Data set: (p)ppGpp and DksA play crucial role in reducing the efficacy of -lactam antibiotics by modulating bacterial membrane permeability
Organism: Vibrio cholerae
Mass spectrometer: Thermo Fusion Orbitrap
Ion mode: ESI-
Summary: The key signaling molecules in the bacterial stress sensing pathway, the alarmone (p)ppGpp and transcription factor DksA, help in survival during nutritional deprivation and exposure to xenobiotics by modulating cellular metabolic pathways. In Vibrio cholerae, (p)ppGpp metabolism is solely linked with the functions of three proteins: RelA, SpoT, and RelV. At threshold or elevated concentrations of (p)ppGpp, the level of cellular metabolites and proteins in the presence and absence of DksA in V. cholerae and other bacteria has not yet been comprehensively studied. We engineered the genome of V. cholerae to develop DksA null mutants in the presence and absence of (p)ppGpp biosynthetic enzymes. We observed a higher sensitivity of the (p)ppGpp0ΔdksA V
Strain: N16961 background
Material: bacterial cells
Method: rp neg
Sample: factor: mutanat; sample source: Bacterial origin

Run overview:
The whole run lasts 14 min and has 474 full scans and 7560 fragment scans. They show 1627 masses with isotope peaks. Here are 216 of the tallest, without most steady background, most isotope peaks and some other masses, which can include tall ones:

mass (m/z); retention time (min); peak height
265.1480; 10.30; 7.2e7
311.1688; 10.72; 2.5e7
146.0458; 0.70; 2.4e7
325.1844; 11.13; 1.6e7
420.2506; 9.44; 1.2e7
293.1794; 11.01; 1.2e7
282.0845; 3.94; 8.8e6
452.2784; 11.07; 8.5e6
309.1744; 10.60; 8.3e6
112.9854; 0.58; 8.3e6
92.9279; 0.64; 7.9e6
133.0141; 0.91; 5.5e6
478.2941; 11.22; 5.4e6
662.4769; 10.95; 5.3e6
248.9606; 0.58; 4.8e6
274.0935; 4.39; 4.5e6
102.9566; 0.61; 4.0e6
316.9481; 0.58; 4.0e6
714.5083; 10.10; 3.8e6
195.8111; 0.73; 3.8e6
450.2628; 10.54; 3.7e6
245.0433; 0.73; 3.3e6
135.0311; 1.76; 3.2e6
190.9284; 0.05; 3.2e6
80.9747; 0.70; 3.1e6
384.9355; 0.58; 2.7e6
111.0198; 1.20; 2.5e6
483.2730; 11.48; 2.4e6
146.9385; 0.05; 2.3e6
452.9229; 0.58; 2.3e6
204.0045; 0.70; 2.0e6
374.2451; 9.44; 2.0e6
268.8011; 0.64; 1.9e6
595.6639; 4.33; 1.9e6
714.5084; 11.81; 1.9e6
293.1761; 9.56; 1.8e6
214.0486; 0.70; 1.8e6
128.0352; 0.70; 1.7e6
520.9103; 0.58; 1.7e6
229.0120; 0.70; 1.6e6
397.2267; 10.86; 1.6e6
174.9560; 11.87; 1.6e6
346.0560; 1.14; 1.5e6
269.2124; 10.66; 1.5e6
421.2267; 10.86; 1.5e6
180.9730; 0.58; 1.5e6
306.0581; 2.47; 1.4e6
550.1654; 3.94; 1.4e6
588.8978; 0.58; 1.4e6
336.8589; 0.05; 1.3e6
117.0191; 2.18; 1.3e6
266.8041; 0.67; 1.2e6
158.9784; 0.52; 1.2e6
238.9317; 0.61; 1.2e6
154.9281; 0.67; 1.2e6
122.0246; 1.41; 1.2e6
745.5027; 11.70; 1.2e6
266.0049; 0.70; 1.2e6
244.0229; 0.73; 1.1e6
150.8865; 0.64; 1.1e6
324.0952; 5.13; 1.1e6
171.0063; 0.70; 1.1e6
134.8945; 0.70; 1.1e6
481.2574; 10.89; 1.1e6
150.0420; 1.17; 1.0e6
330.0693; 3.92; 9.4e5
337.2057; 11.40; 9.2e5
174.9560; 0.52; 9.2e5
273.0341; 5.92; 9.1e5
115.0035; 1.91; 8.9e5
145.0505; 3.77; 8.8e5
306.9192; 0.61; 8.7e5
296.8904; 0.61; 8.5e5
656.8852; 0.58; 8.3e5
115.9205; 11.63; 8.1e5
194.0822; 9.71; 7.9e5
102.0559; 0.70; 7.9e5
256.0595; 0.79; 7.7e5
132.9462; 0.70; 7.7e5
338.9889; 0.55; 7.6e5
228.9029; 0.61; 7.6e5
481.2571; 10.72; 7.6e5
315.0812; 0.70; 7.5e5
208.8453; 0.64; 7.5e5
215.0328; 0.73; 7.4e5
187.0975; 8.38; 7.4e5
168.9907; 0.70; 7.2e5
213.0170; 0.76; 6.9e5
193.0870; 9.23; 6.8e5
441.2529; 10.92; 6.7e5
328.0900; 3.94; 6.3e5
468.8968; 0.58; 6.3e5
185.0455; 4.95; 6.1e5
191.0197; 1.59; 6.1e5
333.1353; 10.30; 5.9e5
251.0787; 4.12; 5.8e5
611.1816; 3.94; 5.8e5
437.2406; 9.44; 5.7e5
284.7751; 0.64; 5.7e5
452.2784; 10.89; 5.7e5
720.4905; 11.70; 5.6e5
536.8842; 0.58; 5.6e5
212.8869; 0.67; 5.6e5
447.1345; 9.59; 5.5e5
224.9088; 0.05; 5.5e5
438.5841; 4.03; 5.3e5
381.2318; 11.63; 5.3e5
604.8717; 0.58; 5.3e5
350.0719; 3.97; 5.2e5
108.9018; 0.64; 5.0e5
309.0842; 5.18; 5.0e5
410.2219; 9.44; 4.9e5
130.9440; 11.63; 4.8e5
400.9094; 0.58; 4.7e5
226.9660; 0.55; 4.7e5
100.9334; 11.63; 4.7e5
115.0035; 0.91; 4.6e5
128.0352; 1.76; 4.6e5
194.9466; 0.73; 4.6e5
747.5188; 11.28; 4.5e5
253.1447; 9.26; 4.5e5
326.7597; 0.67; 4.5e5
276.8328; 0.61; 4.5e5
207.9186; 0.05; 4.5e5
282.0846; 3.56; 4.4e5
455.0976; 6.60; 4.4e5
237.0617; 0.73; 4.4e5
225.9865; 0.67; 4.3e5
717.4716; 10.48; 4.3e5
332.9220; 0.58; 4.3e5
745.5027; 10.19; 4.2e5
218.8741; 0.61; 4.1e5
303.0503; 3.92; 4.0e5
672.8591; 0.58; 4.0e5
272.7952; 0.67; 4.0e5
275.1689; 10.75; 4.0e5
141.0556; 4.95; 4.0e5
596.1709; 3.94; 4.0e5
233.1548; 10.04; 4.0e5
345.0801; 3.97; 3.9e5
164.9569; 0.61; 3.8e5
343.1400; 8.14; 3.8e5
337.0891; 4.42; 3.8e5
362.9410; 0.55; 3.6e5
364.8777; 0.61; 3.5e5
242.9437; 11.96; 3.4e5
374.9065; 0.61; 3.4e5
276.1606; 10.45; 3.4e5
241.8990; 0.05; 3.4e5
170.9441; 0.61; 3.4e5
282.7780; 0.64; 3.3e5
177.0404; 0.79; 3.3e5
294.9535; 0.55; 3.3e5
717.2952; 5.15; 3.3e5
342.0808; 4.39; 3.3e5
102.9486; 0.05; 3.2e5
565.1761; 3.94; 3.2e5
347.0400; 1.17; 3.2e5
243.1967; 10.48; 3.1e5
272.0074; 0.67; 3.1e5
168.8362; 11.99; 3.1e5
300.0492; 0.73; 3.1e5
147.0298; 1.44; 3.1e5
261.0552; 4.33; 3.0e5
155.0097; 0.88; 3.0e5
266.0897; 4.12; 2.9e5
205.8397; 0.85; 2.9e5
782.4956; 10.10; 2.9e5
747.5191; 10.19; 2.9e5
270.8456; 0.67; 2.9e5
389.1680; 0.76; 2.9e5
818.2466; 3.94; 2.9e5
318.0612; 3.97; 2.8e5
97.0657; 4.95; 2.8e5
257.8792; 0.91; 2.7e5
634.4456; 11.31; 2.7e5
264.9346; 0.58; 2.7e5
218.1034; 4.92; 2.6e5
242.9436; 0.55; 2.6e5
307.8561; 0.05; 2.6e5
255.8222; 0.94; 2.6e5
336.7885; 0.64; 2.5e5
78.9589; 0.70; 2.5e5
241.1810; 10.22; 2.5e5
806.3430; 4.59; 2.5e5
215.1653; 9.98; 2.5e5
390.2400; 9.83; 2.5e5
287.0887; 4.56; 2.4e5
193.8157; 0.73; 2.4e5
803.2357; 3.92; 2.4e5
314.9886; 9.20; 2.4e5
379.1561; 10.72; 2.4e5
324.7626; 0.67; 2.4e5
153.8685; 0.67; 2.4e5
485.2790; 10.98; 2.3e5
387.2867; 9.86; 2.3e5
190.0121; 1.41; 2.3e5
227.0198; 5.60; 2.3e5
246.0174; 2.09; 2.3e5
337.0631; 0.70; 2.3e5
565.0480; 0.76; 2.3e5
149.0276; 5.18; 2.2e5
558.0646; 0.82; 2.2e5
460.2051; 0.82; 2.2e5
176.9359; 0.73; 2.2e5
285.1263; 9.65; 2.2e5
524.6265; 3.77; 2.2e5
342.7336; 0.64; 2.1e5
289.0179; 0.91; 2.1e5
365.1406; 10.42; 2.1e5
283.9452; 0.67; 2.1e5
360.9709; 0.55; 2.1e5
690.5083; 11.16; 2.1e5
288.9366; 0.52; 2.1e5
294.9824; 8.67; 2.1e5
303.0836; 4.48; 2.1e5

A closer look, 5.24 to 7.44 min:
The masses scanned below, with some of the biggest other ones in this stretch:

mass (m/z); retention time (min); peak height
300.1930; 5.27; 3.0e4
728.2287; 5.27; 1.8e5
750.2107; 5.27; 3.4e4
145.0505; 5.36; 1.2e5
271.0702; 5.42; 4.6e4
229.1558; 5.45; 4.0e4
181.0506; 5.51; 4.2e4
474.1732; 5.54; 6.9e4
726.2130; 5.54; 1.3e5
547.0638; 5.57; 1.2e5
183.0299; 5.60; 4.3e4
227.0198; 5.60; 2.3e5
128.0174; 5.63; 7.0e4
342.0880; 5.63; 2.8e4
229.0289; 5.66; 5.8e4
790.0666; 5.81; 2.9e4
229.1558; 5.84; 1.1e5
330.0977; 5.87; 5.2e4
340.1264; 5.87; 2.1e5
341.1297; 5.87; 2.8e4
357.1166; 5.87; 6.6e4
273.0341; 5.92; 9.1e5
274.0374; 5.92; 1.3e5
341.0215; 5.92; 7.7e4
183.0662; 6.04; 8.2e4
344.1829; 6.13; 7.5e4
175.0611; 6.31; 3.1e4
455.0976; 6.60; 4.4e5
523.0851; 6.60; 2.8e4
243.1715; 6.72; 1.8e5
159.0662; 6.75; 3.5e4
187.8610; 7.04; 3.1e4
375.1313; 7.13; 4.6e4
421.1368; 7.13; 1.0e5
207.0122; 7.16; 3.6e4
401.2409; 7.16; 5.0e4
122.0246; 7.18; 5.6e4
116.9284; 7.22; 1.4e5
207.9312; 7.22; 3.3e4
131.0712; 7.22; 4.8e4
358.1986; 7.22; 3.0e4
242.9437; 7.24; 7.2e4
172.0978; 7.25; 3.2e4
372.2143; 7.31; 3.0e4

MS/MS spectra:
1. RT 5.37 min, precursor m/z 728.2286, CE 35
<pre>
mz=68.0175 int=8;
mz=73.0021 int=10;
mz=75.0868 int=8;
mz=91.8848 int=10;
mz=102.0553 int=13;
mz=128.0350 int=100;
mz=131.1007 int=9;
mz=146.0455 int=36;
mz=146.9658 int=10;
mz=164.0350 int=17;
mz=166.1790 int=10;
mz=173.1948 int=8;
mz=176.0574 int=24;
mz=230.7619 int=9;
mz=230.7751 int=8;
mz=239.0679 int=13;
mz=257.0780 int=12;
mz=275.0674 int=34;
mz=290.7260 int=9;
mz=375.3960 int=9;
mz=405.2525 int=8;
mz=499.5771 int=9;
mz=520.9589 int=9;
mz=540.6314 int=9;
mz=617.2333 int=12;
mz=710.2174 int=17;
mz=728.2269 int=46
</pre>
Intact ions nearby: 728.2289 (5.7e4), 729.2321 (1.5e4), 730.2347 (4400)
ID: C30H34N9O13-; most likely C30H35N9O13 as [M-H]-. No structure assigned. Estimated probability 0.92. Likely class: Carboxylic acids and derivatives.
Peaks:
  102.0553 = C4H8NO2-
  128.0350 = C5H6NO3-
  146.0455 = C5H8NO4-
  164.0350 = C8H6NO3-
  176.0574 = C7H6N5O-
  257.0780 = C10H13N2O6-
  275.0674 = C13H11N2O5-
  405.2525 = C22H29N8-
  710.2174 = C30H32N9O12- (H2O lost)
  728.2269 = C30H34N9O13- precursor

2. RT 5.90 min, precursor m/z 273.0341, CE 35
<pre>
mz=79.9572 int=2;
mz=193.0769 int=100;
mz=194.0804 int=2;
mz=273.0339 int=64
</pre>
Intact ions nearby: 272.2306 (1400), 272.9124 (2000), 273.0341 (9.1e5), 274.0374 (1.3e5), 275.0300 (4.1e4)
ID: Ensulizole, O=S(=O)(O)c1ccc2nc(-c3ccccc3)[nH]c2c1; C13H10N2O3S, [M-H]-. No standard was run. Estimated probability 0.91. Likely class: Benzimidazoles.
Structure candidates for C13H10N2O3S [M-H]-, most likely first:
  Ensulizole, O=S(=O)(O)c1ccc2nc(-c3ccccc3)[nH]c2c1 (0.91)
  not listed (0.09)
Peaks:
  193.0769 = C13H9N2- from *c1ccc2nc(-c3ccccc3)[nH]c2c1
  273.0339 = C13H9N2O3S- precursor

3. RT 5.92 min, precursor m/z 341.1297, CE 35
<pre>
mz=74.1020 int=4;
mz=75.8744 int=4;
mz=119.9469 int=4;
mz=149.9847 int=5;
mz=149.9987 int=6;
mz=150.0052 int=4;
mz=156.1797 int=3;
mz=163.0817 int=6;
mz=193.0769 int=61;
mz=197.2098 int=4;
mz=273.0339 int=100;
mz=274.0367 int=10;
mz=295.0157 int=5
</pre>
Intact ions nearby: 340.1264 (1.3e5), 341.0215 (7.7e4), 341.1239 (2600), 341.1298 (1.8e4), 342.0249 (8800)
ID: Ion formula probably C13H18N5O6-. The selected precursor is its M+1 isotope peak. The spectrum may be mixed.

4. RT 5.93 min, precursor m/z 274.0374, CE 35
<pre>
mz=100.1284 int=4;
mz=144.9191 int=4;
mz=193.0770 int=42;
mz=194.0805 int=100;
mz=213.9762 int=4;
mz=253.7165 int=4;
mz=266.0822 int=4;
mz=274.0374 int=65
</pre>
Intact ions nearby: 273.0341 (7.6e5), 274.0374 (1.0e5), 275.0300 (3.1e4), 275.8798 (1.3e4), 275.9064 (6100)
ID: Ion formula C13H9N2O3S-; adduct and structure open. The selected precursor is its M+1 isotope peak.

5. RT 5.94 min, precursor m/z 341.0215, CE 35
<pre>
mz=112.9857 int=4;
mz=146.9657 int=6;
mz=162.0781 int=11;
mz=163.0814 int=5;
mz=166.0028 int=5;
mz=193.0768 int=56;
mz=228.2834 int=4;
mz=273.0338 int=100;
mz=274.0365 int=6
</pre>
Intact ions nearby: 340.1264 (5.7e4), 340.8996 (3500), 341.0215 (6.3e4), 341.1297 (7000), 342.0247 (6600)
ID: Appears at about the same time as scan 2, and the two masses fit one molecule, C13H10N2O3S, as [M-H]- there and [M-H+HCOONa]- here. Likely Ensulizole, O=S(=O)(O)c1ccc2nc(-c3ccccc3)[nH]c2c1 (C13H10N2O3S, [M-H+HCOONa]-). This ion alone may not settle the call. Estimated probability 0.84.
Peaks:
  112.9857 = C2H2NaO4-
  193.0768 = C13H9N2- from *c1ccc2nc(-c3ccccc3)[nH]c2c1
  273.0338 = C13H9N2O3S- (CHNaO2 lost)

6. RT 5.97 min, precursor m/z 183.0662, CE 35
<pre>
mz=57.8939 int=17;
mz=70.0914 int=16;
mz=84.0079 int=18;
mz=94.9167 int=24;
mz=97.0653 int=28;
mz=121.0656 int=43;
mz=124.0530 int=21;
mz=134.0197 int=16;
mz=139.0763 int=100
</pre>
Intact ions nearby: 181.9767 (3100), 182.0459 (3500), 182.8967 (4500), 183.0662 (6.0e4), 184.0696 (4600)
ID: C9H11O4-; most likely C9H12O4 as [M-H]-. No structure assigned. Estimated probability 0.93.
Peaks:
  97.0653 = C6H9O- (C3H2O3 lost)
  121.0656 = C8H9O- (CH2O3 lost)
  124.0530 = C7H8O2-•
  139.0763 = C8H11O2- (CO2 lost)

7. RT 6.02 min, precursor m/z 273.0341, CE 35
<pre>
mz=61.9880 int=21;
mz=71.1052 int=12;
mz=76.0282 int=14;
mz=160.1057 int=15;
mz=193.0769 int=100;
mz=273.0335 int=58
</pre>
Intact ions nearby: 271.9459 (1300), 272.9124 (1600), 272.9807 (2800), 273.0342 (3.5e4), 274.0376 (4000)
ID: Ion formula C13H9N2O3S-; adduct and structure open. Estimated probability 0.92. Likely class: Benzimidazoles.
Peaks:
  193.0769 = C13H9N2- (SO3 lost)
  273.0335 = C13H9N2O3S- precursor

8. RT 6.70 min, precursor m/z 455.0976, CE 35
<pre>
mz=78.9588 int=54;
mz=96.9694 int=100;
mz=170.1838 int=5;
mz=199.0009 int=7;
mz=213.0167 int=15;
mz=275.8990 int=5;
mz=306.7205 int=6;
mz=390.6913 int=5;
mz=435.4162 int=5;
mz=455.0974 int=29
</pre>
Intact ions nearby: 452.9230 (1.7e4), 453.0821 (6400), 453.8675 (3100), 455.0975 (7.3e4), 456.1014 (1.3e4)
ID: flavin mononucleotide, Cc1cc2nc3c(O)nc(=O)nc-3n(CC(O)C(O)C(O)COP(=O)(O)O)c2cc1C; C17H21N4O9P, [M-H]-. No standard was run. Estimated probability 0.91. Likely class: Pteridines and derivatives.
Structure candidates for C17H21N4O9P [M-H]-, most likely first:
  flavin mononucleotide, Cc1cc2nc3c(O)nc(=O)nc-3n(CC(O)C(O)C(O)COP(=O)(O)O)c2cc1C (0.91)
  not listed (0.09)
Peaks:
  78.9588 = O3P- metaphosphate
  96.9694 = H2O4P- dihydrogen phosphate
  199.0009 = C4H8O7P- from *C(O)C(O)C(O)COP(=O)(O)O
  213.0167 = C5H10O7P- from *CC(O)C(O)C(O)COP(=O)(O)O
  455.0974 = C17H20N4O9P- precursor

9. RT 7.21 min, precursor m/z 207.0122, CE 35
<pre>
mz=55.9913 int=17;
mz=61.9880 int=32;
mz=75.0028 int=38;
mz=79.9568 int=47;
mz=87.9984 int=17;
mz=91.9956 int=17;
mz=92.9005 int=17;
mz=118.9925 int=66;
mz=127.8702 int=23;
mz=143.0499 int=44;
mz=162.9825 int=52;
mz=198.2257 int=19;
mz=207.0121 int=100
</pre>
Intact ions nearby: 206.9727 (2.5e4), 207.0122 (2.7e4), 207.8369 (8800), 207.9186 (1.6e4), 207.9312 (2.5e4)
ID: Ion formula C10H7O3S-; adduct and structure open. Some main peaks are unassigned, so the spectrum may be mixed. The spectrum may be mixed.

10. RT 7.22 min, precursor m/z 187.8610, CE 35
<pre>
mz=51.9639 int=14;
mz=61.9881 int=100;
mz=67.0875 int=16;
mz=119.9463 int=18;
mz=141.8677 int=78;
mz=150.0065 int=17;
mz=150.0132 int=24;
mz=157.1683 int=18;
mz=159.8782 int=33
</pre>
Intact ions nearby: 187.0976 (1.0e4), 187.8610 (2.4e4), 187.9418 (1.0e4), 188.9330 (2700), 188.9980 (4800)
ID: Reads as inorganic or metal-containing ion. Estimated probability 0.80.

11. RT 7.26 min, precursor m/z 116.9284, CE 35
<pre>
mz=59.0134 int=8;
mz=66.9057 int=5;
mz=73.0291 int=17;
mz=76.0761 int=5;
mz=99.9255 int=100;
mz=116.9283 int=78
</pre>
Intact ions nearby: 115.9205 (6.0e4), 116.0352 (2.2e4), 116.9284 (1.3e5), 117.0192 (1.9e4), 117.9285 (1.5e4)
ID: No formula scored well. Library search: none.

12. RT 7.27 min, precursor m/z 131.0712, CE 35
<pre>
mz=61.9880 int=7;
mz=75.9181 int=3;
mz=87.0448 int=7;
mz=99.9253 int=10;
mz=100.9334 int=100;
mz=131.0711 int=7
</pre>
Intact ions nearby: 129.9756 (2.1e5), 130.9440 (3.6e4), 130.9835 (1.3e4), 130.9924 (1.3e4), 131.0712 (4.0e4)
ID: Reads as inorganic or metal-containing ion. A better scan would help confirm this. Estimated probability 0.78. The spectrum may be mixed.

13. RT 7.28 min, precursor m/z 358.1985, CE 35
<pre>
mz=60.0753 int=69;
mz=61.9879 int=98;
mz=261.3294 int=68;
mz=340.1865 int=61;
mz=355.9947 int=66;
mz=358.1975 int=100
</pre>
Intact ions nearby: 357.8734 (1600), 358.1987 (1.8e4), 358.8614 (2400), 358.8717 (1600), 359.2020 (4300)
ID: Ion formula probably C16H28N3O6-. A better scan would help confirm this.

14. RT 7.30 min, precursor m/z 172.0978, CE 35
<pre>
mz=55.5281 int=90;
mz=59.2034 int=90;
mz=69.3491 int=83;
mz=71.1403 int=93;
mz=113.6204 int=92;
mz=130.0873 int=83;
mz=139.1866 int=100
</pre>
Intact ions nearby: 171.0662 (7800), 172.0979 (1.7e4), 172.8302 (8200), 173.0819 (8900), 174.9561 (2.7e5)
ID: Ion formula C8H14NO3-; adduct and structure open. A better scan would help confirm this. Some main peaks are unassigned, so the spectrum may be mixed.

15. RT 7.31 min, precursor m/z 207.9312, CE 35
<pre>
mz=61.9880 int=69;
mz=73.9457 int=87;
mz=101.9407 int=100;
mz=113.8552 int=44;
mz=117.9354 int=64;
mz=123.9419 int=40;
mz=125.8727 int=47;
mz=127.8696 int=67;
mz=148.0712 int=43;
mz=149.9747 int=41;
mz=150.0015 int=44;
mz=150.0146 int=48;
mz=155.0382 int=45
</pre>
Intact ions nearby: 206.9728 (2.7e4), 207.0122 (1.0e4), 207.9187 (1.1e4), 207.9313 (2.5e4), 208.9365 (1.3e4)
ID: Reads as inorganic or metal-containing ion. Estimated probability 0.65.

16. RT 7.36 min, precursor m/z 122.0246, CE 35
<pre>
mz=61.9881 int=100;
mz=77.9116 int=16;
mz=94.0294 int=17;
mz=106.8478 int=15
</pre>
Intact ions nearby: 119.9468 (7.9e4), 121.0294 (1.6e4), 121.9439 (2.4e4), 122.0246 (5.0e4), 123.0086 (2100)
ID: Ion formula probably C6H4NO2-. A better scan would help confirm this. Some main peaks are unassigned, so the spectrum may be mixed.

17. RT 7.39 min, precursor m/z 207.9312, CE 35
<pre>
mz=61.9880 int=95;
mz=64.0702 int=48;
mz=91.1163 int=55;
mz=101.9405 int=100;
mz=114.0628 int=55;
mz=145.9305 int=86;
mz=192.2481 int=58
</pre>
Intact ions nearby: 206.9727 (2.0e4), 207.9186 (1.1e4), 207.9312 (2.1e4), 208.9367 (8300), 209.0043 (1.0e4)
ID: Reads as inorganic or metal-containing ion. A better scan would help confirm this. Estimated probability 0.78. The spectrum may be mixed.

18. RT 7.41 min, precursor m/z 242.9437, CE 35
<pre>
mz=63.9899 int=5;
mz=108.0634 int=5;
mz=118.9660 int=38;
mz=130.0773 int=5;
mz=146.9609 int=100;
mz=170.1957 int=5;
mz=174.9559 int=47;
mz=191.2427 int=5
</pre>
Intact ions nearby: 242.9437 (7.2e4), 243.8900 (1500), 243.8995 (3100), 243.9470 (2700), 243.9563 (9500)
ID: Reads as inorganic or metal-containing ion. A better scan would help confirm this. Estimated probability 0.78.

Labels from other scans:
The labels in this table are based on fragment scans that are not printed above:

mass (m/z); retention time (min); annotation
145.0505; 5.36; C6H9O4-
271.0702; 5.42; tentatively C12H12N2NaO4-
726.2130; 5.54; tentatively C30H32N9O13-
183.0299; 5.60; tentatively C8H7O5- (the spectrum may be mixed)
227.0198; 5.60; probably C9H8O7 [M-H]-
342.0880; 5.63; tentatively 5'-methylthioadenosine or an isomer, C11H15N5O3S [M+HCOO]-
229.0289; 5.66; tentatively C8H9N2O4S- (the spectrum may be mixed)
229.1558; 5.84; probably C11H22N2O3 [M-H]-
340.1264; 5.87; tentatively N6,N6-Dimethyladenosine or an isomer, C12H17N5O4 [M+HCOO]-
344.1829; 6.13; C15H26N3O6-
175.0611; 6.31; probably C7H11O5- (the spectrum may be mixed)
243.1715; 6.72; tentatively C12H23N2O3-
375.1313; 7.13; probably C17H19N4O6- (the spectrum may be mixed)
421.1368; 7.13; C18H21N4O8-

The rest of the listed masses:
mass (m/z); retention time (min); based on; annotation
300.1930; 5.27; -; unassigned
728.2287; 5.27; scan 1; probably C30H35N9O13 [M-H]-
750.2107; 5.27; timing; probably [M+Na-2H]- of the molecule that gives 728.2287 (C30H35N9O13)
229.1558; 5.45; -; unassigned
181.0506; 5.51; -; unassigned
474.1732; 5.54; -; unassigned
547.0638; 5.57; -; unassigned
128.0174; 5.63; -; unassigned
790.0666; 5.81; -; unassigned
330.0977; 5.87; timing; probably [M+Cl]- of the molecule that gives 340.1264 (tentatively N6,N6-Dimethyladenosine or an isomer)
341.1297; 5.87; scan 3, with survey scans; probably an isotope peak of 340.1264
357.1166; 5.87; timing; probably [M+NO3]- of the molecule that gives 340.1264 (tentatively N6,N6-Dimethyladenosine or an isomer)
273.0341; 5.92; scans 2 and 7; Ensulizole, C13H10N2O3S [M-H]-, usually a lab contaminant
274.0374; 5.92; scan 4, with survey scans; probably an isotope peak of 273.0341
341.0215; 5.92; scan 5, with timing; probably [M-H+HCOONa]- of the molecule that gives 273.0341 (Ensulizole), usually a lab contaminant
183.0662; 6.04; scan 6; probably C9H12O4 [M-H]-
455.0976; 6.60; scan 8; flavin mononucleotide, C17H21N4O9P [M-H]-
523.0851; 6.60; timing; probably [M-H+HCOONa]- of the molecule that gives 455.0976 (flavin mononucleotide)
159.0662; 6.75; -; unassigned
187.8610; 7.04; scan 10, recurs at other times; probably an inorganic or metal-containing ion (perhaps background, or a peak's tail)
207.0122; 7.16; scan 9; probably C10H7O3S- (the spectrum may be mixed)
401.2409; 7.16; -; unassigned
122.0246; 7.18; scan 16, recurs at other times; tentatively C6H4NO2- (the spectrum may be mixed) (perhaps background, or a peak's tail)
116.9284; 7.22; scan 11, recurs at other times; unassigned (perhaps background, or a peak's tail)
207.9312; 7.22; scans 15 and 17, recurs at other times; probably an inorganic or metal-containing ion (perhaps background, or a peak's tail)
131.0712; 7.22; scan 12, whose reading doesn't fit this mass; unassigned
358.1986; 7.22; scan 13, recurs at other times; tentatively C16H28N3O6- (perhaps background, or a peak's tail)
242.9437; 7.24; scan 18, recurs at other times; probably an inorganic or metal-containing ion (perhaps background, or a peak's tail)
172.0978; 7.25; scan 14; probably C8H14NO3- (the spectrum may be mixed)
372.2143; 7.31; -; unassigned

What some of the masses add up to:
- At 5.27 min, 2 masses probably come from one molecule, C30H35N9O13: 728.2287 [M-H]- and 750.2107 [M+Na-2H]-.
- At 5.87 min, 3 masses probably come from one molecule, tentatively N6,N6-Dimethyladenosine or an isomer (C12H17N5O4): 340.1264 [M+HCOO]-, 330.0977 [M+Cl]- and 357.1166 [M+NO3]-.
- At 5.92 min, 2 masses probably come from one molecule, Ensulizole (C13H10N2O3S), usually a lab contaminant: 273.0341 [M-H]- and 341.0215 [M-H+HCOONa]-.
- At 6.60 min, 2 masses probably come from one molecule, flavin mononucleotide (C17H21N4O9P): 455.0976 [M-H]- and 523.0851 [M-H+HCOONa]-.